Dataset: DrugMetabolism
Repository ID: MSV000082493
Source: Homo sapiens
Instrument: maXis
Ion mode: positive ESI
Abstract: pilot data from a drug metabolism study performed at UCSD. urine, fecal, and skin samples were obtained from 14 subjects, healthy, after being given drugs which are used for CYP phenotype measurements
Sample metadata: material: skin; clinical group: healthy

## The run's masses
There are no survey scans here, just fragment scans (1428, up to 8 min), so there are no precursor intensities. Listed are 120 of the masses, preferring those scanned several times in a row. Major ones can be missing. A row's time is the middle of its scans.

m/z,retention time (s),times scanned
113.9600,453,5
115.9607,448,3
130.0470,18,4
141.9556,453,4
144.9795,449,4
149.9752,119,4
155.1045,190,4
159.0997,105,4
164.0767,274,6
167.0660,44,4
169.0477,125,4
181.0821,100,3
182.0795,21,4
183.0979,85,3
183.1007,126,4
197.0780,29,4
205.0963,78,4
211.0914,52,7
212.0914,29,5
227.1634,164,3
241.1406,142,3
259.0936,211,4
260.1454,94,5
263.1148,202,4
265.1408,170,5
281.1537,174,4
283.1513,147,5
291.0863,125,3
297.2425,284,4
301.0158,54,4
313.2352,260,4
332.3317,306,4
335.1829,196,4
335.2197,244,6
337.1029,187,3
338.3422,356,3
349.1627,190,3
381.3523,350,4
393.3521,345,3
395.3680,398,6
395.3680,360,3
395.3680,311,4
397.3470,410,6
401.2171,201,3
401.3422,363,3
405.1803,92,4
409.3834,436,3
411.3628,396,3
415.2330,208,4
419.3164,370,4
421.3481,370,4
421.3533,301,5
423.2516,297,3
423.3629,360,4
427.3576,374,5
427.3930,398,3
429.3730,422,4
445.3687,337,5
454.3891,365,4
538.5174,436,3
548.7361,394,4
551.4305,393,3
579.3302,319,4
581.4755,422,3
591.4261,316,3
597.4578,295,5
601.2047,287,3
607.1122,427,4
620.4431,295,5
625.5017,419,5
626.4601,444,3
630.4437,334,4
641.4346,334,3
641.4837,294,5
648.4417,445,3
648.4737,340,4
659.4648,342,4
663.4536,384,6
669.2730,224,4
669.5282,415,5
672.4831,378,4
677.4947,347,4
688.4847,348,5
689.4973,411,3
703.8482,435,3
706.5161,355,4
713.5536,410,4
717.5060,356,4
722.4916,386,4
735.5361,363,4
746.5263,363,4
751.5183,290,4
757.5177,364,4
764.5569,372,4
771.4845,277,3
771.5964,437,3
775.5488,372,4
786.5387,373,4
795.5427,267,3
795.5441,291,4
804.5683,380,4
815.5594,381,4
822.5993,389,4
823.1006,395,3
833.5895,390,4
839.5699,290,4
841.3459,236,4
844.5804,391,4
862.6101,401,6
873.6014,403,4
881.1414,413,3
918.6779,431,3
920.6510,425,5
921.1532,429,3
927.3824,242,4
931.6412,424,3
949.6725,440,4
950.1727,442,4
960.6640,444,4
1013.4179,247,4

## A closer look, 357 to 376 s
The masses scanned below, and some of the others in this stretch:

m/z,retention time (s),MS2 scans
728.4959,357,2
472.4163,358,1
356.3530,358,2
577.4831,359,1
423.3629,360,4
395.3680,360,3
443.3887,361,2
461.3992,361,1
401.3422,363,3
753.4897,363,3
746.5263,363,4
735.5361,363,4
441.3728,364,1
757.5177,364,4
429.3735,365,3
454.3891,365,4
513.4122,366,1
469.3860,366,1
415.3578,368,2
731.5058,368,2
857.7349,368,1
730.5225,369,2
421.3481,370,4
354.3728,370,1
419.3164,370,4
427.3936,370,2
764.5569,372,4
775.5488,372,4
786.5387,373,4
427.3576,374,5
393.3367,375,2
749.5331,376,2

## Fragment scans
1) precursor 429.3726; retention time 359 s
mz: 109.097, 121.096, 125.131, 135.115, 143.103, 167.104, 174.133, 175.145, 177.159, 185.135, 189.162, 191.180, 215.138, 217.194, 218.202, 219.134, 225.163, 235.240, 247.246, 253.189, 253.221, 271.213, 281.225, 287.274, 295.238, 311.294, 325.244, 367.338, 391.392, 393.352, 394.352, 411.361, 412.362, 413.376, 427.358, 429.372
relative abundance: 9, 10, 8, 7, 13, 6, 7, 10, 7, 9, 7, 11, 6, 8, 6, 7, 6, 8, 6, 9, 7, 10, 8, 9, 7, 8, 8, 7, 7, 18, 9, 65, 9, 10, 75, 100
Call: The ion is C29H49O2+.

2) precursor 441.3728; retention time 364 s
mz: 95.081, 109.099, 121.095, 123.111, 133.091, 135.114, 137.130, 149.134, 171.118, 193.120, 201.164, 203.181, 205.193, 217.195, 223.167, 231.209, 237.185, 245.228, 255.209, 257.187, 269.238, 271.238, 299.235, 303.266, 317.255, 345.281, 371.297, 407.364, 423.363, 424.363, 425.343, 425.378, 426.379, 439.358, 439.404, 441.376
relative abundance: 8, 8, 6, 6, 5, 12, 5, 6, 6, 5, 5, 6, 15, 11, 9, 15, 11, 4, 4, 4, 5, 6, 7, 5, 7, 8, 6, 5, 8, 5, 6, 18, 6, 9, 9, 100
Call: The ion is C30H49O2+.

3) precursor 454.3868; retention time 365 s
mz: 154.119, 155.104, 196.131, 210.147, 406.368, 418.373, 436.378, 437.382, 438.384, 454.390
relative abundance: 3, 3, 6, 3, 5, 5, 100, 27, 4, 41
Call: The ion is C27H52NO4+.
Peak assignments:
  454.390: precursor
  436.378: C27H50NO3+ loss of H2O
  406.368: C26H48NO2+ loss of CH4O2
  196.131: C11H18NO2+

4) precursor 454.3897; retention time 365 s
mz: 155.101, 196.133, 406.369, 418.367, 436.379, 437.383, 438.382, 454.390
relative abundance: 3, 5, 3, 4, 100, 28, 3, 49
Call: The ion is C27H52NO4+.
Peak assignments:
  454.390: precursor
  436.379: C27H50NO3+ loss of H2O
  418.367: C27H48NO2+ loss of 2 H2O
  196.133: C11H18NO2+

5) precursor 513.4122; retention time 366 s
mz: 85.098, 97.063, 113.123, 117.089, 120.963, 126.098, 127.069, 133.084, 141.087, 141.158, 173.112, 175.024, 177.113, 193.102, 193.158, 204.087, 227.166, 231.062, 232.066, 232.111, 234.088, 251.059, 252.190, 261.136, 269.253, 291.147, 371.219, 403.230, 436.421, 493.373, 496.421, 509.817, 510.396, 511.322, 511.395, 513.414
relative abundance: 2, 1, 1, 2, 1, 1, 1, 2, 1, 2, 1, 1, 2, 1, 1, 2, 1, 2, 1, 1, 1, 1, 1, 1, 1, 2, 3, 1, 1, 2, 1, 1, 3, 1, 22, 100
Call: Tentative composition C28H58NaO6+. This ion alone may not settle the call.

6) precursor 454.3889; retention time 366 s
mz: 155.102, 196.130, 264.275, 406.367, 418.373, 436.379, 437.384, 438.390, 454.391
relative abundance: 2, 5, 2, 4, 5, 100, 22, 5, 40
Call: The ion is C27H52NO4+.
Peak assignments:
  454.391: precursor
  436.379: C27H50NO3+ loss of H2O
  406.367: C26H48NO2+ loss of CH4O2

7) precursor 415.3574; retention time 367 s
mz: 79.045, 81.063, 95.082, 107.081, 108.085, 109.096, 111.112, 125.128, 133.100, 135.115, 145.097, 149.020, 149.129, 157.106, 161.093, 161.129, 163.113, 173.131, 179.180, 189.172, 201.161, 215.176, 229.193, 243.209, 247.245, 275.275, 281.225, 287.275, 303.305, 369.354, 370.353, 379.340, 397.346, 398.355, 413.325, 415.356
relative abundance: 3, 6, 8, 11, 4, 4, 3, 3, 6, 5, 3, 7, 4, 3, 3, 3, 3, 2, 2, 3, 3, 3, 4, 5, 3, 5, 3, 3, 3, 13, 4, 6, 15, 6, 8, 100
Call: Tentative composition C28H47O2+.

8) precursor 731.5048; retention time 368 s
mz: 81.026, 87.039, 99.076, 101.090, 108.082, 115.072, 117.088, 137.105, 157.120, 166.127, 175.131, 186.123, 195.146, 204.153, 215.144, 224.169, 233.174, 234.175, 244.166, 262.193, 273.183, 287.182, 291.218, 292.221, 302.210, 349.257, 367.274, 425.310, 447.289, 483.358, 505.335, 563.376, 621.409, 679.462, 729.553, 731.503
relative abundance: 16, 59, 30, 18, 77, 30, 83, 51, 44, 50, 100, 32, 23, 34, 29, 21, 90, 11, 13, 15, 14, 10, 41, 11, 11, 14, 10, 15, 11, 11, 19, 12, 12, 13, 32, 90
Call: Tentative composition C41H73NaO7P+. This ion alone may not settle the call.

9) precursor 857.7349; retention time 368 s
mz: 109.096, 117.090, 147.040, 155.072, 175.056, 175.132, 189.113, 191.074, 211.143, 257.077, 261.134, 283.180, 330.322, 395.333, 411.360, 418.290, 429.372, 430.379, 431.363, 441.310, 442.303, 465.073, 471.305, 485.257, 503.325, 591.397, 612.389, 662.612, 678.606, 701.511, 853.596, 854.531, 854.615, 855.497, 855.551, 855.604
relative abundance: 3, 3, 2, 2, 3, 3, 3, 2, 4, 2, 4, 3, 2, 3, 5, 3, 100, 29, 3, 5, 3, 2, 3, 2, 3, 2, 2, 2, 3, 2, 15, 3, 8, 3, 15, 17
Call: Tentative composition C58H97O4+. This scan alone may not settle the call.
Peak assignments:
  441.310: C32H41O+
  429.372: C29H49O2+
  411.360: C29H47O+

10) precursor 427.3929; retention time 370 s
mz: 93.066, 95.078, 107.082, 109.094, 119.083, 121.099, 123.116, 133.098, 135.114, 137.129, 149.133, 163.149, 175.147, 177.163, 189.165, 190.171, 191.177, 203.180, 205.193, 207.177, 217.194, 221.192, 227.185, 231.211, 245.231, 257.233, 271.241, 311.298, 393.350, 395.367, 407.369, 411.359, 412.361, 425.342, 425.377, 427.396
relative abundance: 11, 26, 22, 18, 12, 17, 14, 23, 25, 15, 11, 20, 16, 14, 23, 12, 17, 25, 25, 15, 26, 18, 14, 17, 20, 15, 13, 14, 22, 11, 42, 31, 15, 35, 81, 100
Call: Ion C30H51O+, likely [M+H]+ of C30H50O; structure open.

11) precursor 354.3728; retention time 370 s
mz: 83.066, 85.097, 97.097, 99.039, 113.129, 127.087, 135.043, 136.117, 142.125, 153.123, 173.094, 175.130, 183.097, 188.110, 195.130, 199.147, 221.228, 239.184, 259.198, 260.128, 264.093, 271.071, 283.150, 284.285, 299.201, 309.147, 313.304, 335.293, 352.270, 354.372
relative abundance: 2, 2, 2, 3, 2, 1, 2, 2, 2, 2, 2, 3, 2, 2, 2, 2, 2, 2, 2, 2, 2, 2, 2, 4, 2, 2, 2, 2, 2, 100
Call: Tentative composition C23H48NO+. This scan alone may not settle the call.

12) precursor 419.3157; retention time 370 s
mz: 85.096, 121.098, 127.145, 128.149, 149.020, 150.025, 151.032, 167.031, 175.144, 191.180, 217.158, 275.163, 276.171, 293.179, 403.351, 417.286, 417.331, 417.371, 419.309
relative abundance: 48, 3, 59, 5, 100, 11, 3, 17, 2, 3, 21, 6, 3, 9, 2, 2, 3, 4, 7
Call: The ion is C26H43O4+. This scan alone may not settle the call. Some main peaks are unassigned, so the spectrum may be mixed.

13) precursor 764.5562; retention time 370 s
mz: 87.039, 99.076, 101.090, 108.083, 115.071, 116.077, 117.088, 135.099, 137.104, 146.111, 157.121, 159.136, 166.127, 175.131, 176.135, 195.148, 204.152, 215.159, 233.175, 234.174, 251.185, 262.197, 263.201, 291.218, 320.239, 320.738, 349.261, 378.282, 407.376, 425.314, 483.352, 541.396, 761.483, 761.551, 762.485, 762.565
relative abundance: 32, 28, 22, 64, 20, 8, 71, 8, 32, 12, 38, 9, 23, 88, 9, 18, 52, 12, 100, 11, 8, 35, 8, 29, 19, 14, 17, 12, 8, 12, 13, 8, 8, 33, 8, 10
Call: Tentative composition C42H79NNaO9+. This ion alone may not settle the call.

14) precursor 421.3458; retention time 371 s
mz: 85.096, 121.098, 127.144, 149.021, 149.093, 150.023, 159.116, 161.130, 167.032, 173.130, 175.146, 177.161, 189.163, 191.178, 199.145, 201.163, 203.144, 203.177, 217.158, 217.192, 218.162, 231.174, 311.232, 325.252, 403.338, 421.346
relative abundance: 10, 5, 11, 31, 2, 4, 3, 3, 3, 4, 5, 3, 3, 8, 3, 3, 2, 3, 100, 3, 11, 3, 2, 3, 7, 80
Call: Tentative composition C30H45O+. This scan alone may not settle the call.
Peak assignments:
  421.346: precursor
  403.338: C30H43+ loss of H2O
  217.158: C15H21O+
  191.178: C14H23+
  175.146: C13H19+
  173.130: C13H17+
Chance of each structure for C30H46O2 [M+H-H2O]+:
  CC(C)C1C(O)CC2(C)CCC3(C)C(=CCC4C5(C)C=CC(=O)C(C)(C)C5CCC43C)C12 0.10
  other 0.90

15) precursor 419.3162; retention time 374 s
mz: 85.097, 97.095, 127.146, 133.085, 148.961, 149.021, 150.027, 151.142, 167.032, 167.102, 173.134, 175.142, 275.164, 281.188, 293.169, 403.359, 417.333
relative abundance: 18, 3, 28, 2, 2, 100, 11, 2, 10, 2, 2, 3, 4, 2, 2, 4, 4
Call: The ion is C26H43O4+. This scan alone may not settle the call. Some main peaks are unassigned, so the spectrum may be mixed.

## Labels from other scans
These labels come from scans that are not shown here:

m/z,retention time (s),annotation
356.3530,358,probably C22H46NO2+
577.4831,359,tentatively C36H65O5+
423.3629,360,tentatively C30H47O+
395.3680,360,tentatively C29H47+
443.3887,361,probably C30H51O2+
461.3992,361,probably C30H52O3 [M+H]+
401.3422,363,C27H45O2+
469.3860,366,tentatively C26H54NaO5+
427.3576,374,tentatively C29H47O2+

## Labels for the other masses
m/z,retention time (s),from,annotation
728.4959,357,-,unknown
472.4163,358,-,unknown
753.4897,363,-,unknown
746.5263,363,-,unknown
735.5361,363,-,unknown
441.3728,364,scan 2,probably C30H49O2+
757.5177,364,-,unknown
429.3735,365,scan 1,probably C29H49O2+
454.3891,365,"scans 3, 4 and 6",C27H52NO4+
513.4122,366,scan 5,tentatively C28H58NaO6+
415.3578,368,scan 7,tentatively C28H47O2+
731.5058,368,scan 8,tentatively C41H73NaO7P+
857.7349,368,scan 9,tentatively C58H97O4+
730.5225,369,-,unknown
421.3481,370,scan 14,tentatively C30H45O+
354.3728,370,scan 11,tentatively C23H48NO+
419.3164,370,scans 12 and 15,probably C26H43O4+ (the spectrum may be mixed)
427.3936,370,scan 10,probably C30H50O [M+H]+
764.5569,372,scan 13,tentatively C42H79NNaO9+
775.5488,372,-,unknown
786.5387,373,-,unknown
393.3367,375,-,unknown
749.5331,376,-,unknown